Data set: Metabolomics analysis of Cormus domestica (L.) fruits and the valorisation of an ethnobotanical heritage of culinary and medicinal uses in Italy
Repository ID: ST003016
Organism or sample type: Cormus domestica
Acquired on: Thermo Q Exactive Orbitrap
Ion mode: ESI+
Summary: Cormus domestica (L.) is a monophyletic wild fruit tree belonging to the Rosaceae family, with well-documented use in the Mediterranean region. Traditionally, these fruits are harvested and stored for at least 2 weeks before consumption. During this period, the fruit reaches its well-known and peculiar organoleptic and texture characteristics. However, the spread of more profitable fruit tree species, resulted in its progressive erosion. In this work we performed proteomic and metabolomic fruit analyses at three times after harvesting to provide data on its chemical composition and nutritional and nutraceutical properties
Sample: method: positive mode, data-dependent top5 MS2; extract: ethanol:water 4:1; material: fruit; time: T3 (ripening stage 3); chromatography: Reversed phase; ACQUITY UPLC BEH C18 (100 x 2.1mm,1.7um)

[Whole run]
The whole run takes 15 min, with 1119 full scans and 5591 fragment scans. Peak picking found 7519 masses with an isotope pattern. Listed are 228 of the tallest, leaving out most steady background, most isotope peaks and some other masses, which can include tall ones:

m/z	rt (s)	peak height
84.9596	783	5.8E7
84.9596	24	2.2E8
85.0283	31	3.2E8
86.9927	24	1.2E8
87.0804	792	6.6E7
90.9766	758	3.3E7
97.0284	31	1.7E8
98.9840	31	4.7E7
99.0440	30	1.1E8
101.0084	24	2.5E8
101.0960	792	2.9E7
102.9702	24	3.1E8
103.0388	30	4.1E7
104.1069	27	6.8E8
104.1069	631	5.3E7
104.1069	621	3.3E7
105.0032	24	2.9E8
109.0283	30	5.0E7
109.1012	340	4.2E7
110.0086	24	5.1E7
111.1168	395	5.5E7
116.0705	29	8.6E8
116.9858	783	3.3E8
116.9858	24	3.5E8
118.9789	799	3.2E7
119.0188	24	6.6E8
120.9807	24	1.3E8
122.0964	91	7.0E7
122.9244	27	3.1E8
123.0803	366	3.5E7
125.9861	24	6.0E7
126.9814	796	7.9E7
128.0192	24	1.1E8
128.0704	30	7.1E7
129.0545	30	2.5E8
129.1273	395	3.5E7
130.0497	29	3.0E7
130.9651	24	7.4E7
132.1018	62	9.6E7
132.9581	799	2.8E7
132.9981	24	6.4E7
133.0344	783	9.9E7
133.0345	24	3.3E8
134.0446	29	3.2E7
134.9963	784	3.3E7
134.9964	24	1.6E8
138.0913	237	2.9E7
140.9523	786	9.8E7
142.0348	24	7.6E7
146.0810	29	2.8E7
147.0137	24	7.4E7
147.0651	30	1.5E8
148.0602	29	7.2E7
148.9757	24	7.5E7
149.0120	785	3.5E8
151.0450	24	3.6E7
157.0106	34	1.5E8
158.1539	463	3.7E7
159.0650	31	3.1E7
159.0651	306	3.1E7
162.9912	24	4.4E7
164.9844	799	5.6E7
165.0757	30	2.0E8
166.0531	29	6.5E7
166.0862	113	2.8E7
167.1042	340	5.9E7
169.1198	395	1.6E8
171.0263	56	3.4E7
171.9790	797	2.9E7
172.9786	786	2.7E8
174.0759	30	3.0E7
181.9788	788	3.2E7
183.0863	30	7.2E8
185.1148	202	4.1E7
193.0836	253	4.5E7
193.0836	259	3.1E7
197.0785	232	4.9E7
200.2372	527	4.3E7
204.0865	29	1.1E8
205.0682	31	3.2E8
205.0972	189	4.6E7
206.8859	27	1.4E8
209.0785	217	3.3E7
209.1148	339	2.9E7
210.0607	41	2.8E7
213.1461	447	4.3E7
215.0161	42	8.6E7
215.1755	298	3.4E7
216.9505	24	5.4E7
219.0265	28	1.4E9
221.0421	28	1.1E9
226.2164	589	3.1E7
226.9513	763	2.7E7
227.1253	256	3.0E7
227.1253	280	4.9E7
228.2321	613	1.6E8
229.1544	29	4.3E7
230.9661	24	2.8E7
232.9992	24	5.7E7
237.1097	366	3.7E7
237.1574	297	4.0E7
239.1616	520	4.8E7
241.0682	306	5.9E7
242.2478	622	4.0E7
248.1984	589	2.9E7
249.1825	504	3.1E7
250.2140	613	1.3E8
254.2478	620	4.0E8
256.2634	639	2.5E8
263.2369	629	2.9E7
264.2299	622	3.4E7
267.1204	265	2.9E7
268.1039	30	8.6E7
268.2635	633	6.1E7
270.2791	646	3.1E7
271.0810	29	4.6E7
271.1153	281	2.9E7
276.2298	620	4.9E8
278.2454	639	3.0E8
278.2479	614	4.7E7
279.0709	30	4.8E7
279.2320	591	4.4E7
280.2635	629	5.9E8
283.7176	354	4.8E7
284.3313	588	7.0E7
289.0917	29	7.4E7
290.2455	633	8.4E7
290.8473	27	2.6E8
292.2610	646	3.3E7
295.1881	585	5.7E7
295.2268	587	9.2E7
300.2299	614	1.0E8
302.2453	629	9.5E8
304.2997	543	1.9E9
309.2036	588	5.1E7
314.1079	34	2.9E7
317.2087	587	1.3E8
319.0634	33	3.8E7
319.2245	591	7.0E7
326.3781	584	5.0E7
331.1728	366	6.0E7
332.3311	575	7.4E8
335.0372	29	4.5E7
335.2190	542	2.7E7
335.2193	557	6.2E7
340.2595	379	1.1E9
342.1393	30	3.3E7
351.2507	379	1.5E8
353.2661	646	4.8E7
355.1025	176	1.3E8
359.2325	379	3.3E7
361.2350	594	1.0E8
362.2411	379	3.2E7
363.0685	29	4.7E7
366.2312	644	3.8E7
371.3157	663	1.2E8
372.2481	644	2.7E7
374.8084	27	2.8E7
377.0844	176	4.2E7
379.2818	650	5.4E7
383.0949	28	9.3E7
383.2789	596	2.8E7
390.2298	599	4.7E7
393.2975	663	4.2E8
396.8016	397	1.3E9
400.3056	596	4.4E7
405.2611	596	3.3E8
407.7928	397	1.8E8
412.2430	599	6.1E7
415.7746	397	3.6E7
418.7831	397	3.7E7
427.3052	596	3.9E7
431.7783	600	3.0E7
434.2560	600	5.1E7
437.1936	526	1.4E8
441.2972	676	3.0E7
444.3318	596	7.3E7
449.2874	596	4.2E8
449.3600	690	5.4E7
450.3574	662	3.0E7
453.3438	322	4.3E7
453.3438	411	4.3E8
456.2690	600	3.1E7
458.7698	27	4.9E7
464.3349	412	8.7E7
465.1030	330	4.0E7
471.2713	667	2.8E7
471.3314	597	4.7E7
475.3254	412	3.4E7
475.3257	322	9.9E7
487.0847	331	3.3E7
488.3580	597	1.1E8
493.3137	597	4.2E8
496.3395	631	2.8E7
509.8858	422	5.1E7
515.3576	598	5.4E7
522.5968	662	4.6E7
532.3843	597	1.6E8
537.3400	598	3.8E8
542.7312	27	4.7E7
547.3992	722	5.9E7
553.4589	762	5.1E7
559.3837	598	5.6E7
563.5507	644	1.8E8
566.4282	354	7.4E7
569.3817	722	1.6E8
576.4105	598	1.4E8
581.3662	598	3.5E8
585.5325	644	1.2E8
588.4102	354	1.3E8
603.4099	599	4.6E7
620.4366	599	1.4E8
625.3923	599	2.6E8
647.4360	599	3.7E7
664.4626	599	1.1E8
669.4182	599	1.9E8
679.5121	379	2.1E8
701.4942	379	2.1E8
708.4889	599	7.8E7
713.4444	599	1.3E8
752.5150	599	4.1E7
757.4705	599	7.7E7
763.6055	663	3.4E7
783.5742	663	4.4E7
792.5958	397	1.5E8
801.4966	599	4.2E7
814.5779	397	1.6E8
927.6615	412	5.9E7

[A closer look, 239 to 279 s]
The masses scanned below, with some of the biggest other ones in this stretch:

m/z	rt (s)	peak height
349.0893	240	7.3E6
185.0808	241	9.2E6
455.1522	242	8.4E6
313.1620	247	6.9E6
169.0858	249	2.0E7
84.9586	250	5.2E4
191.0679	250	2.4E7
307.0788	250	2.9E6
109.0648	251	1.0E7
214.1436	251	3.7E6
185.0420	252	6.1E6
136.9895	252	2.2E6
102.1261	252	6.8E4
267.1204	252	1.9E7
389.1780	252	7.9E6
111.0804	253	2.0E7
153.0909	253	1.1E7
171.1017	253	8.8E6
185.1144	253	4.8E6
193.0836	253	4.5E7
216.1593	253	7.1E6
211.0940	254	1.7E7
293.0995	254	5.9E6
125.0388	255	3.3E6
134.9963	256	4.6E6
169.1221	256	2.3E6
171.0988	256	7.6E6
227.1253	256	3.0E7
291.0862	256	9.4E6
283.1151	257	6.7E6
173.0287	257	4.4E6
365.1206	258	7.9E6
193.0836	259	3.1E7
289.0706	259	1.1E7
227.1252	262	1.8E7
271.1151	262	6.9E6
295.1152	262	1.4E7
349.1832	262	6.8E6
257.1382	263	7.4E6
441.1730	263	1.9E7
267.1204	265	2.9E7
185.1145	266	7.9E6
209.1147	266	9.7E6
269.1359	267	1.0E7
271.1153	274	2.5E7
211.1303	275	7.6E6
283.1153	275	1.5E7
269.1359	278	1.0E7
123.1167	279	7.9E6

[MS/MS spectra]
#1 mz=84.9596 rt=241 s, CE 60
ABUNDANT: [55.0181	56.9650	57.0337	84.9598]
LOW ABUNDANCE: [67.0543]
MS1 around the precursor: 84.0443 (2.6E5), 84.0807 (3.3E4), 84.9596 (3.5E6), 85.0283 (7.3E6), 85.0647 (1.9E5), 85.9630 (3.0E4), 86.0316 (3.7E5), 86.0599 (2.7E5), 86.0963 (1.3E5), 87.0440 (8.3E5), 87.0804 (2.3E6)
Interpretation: Precursor loses CO to 56.9650. The spectrum may be mixed.

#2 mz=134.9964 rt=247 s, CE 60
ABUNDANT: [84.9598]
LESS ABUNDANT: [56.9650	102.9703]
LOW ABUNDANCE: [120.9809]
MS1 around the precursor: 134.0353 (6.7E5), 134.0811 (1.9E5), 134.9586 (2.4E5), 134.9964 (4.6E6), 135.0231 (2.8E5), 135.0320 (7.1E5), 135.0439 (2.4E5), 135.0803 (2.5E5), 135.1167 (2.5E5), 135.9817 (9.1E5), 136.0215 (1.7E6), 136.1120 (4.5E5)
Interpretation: Probably not a sample metabolite as such: calcium adduct ion, CaC2H7O4+. Estimated probability 0.78.

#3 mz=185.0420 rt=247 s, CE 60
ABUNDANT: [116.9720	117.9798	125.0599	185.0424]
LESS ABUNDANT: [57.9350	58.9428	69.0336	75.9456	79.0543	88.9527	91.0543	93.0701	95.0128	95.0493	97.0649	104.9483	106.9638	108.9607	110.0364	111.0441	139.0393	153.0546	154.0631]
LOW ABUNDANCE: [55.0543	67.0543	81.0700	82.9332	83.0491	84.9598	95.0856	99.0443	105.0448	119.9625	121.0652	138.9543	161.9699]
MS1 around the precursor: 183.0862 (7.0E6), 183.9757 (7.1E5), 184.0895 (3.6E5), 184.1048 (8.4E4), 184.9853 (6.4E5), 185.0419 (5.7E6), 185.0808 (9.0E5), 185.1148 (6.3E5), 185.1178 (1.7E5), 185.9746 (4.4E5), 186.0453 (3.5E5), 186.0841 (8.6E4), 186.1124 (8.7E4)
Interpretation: Ion formula probably C6H10NaO5+. Some main peaks are unassigned, so the spectrum may be mixed.

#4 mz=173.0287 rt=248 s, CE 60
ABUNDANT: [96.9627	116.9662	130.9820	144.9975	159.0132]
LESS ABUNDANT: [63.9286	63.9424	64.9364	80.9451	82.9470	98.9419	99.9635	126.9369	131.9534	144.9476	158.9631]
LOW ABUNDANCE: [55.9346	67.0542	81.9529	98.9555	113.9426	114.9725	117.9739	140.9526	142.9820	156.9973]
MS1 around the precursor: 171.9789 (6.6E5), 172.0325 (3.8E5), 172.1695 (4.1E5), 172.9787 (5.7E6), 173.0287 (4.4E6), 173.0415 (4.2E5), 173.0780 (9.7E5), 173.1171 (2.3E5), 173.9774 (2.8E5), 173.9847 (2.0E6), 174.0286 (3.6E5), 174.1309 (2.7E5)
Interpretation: Likely inorganic or metal-containing ion. Estimated probability 0.80. The spectrum may be mixed.

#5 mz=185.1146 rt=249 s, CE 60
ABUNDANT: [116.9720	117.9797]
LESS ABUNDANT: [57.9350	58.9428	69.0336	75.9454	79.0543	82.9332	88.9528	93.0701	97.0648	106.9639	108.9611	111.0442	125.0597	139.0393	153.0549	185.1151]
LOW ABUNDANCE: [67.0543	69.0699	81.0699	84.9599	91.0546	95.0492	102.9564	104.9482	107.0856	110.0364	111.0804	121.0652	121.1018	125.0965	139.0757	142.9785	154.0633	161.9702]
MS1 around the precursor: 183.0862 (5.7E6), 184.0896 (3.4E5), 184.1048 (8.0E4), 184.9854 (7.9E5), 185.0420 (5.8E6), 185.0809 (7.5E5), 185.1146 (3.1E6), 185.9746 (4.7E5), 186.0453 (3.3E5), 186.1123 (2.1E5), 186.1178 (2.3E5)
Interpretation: By mass alone: 139.0757 C8H11O2+, 125.0597 C7H9O2+, 111.0804 C7H11O+, 111.0442 C6H7O2+. The spectrum may be mixed.

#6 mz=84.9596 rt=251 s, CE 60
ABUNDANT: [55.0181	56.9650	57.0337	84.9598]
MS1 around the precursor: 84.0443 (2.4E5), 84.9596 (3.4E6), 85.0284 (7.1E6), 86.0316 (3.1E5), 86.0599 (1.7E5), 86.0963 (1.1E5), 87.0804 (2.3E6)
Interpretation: Precursor loses CO to 56.9650. The spectrum may be mixed.

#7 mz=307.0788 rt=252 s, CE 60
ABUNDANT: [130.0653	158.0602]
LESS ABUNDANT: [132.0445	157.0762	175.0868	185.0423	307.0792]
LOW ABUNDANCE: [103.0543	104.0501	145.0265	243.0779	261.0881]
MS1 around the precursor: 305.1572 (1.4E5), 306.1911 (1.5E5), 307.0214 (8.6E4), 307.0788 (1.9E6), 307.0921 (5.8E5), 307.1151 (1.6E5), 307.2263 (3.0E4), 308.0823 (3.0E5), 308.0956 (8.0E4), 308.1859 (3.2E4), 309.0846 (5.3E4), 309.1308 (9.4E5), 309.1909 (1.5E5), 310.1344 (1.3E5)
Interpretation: By mass alone: 157.0762 C10H9N2+, 130.0653 C9H8N+, 103.0543 C8H7+. Often a marker: 130.0653 (indole methylene); isomers are possible. Formula candidates: C11H11N6O5+, score 0.33.

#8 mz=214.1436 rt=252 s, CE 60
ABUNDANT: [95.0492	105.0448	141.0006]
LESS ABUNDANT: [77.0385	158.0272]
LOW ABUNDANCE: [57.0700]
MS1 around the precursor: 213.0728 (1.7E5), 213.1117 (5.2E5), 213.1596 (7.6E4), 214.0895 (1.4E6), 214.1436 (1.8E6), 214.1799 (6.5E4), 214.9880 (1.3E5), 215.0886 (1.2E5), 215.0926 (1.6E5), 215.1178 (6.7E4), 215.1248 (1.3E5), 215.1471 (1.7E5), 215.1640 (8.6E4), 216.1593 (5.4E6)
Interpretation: Ion formula probably C11H20NO3+. Some main peaks are unassigned, so the spectrum may be mixed.

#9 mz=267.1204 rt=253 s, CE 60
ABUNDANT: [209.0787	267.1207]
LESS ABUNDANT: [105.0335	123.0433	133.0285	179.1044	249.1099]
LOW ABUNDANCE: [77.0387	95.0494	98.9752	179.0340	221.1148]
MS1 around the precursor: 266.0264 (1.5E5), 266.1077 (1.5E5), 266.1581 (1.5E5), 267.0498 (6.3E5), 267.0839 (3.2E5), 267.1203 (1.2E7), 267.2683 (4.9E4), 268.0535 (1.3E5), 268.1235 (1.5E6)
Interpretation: Likely formula C12H20O5 ([M+Na]+, ion C12H20NaO5+). A better scan would help confirm this. Estimated probability 0.84.
Peaks:
77.0387 C6H5+
95.0494 C6H7O+
105.0335 C7H5O+
123.0433 C7H7O2+
133.0285 C8H5O2+
179.1044 C9H16NaO2+ (loss of C3H4O3)
209.0787 C9H14NaO4+ (loss of C3H6O)
221.1148 C11H18NaO3+ (loss of CH2O2)
249.1099 C12H18NaO4+ (loss of H2O)
267.1207 C12H20NaO5+ precursor

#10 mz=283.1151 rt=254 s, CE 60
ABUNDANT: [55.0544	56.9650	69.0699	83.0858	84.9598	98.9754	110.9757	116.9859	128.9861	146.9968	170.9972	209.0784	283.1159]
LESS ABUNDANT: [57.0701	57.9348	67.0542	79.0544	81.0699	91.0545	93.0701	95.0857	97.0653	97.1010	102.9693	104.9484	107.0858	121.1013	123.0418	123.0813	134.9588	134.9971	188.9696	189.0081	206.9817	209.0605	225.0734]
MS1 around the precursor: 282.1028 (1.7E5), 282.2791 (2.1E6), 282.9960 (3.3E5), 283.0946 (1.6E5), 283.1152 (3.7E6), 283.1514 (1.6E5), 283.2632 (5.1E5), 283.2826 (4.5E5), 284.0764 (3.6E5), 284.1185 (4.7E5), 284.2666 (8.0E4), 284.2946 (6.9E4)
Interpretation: Likely formula C12H20O6 ([M+Na]+, ion C12H20NaO6+).

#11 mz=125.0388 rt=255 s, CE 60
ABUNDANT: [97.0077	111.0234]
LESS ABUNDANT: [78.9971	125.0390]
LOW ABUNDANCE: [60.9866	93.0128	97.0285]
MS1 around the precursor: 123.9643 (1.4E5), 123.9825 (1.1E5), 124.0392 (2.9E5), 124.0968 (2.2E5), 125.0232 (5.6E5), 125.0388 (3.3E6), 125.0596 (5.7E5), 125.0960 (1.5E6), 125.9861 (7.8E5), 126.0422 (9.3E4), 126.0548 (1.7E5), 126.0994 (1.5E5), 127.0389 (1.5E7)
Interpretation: Probably not a sample metabolite as such: aluminium adduct ion, AlC2H10O4+. Estimated probability 0.86.

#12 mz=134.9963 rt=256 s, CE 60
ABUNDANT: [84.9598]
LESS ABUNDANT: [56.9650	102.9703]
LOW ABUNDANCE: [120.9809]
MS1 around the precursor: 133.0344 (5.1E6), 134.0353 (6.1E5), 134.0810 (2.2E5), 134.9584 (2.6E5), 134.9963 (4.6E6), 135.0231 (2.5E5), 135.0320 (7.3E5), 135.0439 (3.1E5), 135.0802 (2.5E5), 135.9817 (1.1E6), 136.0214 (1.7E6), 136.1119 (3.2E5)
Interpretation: Probably not a sample metabolite as such: calcium adduct ion, CaC2H7O4+. Estimated probability 0.78.

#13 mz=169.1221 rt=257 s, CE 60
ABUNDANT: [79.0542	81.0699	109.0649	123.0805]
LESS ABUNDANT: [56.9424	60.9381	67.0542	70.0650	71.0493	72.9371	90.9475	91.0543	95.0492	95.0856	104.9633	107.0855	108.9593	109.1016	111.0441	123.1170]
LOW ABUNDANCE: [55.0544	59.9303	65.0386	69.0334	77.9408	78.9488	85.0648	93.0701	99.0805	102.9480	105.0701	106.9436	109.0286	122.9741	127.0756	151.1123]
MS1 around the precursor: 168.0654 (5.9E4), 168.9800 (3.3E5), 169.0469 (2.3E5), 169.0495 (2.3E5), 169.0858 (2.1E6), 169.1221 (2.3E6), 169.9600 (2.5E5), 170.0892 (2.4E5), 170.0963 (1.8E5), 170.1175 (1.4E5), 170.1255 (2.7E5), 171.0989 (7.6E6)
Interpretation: Precursor loses C2H6O to 123.0805. By mass alone: 151.1123 C10H15O+, 127.0756 C7H11O2+, 123.1170 C9H15+, 123.0805 C8H11O+, 111.0441 C6H7O2+, 109.1016 C8H13+, 109.0649 C7H9O+, 107.0855 C8H11+, 99.0805 C6H11O+, 95.0856 C7H11+, 95.0492 C6H7O+, 93.0701 C7H9+, 85.0648 C5H9O+, 81.0699 C6H9+, 79.0542 C6H7+, 71.0493 C4H7O+, 69.0334 C4H5O+, 67.0542 C5H7+, 65.0386 C5H5+, 55.0544 C4H7+. The spectrum may be mixed.

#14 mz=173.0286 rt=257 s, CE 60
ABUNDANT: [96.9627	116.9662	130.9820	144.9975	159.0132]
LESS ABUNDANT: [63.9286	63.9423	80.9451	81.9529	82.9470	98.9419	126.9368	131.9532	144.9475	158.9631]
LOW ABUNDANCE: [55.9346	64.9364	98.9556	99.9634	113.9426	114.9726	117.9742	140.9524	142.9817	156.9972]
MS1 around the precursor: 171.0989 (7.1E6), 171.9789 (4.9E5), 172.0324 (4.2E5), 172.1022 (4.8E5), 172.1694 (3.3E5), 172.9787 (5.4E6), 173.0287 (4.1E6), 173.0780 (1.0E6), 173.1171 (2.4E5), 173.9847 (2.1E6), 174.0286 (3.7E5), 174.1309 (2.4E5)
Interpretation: Likely inorganic or metal-containing ion. Estimated probability 0.80. The spectrum may be mixed.

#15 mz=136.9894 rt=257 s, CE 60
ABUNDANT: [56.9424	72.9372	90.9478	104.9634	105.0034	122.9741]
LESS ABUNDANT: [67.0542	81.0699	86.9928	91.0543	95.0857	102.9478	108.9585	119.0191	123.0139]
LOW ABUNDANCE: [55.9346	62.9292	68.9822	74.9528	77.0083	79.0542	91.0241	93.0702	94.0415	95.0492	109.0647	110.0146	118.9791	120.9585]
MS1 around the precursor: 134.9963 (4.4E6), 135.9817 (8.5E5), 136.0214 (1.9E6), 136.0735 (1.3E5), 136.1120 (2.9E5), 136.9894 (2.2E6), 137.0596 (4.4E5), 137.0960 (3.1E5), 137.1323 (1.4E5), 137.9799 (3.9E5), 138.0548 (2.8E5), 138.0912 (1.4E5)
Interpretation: Likely inorganic or metal-containing ion. Estimated probability 0.80.

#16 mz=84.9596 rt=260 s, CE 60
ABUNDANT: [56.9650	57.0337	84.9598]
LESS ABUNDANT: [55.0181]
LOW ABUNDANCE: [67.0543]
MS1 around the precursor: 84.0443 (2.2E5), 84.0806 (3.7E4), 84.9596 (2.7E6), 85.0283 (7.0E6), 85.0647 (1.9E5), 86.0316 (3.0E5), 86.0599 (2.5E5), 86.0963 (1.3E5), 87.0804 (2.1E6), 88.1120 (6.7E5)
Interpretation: Precursor loses CO to 56.9650. The spectrum may be mixed.

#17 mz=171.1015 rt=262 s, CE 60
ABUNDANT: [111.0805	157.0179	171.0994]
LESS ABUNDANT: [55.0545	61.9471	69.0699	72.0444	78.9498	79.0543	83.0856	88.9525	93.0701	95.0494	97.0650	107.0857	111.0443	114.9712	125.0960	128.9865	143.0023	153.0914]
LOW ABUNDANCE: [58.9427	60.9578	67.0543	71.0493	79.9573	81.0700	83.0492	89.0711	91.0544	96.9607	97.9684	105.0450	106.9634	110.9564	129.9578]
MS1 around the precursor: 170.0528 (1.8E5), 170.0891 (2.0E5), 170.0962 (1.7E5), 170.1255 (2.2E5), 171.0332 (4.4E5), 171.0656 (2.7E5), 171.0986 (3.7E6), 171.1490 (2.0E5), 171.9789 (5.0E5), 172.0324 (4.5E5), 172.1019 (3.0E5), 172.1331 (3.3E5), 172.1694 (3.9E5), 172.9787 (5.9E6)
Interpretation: Precursor loses H2O to 153.0914, CH2O2 to 125.0960, C2H4O2 to 111.0805, CH2O2 + H2O to 107.0857. By mass alone: 153.0914 C9H13O2+, 125.0960 C8H13O+, 111.0805 C7H11O+, 111.0443 C6H7O2+, 107.0857 C8H11+, 97.0650 C6H9O+, 95.0494 C6H7O+, 93.0701 C7H9+, 83.0856 C6H11+, 83.0492 C5H7O+, 81.0700 C6H9+, 79.0543 C6H7+, 71.0493 C4H7O+, 69.0699 C5H9+, 67.0543 C5H7+, 55.0545 C4H7+.

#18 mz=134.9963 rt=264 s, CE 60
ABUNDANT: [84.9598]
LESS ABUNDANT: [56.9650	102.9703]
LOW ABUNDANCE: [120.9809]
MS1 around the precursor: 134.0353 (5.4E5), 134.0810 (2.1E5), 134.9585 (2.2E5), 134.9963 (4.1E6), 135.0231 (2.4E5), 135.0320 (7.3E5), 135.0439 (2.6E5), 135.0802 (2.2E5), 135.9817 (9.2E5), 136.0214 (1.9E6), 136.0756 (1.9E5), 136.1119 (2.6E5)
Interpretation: Probably not a sample metabolite as such: calcium adduct ion, CaC2H7O4+. Estimated probability 0.78.

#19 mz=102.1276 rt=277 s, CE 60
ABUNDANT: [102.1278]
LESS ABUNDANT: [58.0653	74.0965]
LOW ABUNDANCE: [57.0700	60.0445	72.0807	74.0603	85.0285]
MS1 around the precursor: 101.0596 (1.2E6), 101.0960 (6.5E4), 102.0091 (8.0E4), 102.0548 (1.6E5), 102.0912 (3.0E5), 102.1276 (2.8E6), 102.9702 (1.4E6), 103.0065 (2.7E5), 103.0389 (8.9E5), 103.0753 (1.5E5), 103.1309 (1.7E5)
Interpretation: Composition C6H16N+; not identified further. Estimated probability 1.00. Class: Organonitrogen compounds.
Peaks:
57.0700 C4H9+ (loss of C2H7N)
58.0653 C3H8N+ (loss of C3H8)
72.0807 C4H10N+ (loss of C2H6)
74.0965 C4H12N+ (loss of C2H4)
102.1278 C6H16N+ precursor

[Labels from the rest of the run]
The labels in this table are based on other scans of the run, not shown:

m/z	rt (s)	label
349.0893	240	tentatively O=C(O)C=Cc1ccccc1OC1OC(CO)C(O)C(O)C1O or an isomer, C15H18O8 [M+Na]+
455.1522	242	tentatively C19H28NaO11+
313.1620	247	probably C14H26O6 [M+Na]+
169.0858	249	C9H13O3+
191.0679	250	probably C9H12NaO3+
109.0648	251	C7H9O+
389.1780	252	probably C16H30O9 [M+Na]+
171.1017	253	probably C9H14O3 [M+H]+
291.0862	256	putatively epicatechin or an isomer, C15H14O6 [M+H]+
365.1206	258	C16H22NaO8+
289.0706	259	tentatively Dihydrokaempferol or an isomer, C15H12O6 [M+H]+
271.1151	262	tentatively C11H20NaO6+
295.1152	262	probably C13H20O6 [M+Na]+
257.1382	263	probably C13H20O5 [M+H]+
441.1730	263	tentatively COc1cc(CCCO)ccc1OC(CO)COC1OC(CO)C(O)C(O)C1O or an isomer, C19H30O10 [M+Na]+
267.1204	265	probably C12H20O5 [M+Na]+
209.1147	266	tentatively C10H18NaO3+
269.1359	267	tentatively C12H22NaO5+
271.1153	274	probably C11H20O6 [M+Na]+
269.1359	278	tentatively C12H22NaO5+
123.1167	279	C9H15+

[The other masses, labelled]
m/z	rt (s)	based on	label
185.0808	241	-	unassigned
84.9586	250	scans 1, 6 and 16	unassigned
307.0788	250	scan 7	unassigned
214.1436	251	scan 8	tentatively C11H20NO3+ (the spectrum may be mixed)
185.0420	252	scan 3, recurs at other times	tentatively C6H10NaO5+ (the spectrum may be mixed) (perhaps background, or a peak's tail)
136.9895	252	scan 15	probably an inorganic or metal-containing ion
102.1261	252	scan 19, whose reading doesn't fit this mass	unassigned
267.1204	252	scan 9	probably C12H20O5 [M+Na]+
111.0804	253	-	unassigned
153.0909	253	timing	probably [M+H-H2O]+ of the molecule that gives 171.1017 (C9H14O3)
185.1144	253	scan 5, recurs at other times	unassigned (perhaps background, or a peak's tail)
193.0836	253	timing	probably [M+Na]+ of the molecule that gives 171.1017 (C9H14O3)
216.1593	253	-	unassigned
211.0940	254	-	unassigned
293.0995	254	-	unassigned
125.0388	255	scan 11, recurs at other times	probably an aluminium adduct ion (perhaps background, or a peak's tail)
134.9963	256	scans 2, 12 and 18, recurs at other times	probably a calcium adduct ion (perhaps background, or a peak's tail)
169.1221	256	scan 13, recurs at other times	unassigned (perhaps background, or a peak's tail)
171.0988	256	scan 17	unassigned
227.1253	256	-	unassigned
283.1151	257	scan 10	probably C12H20O6 [M+Na]+
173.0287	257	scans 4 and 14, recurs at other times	probably an inorganic or metal-containing ion (perhaps background, or a peak's tail)
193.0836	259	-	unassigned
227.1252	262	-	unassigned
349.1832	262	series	probably a PEG-type polymer or detergent, in a series 44.026 Da apart in neutral mass
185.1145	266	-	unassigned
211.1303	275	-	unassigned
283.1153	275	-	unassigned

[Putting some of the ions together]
- At 253 s, 3 masses probably come from one molecule, C9H14O3: 171.1017 [M+H]+, 193.0836 [M+Na]+ and 153.0909 [M+H-H2O]+.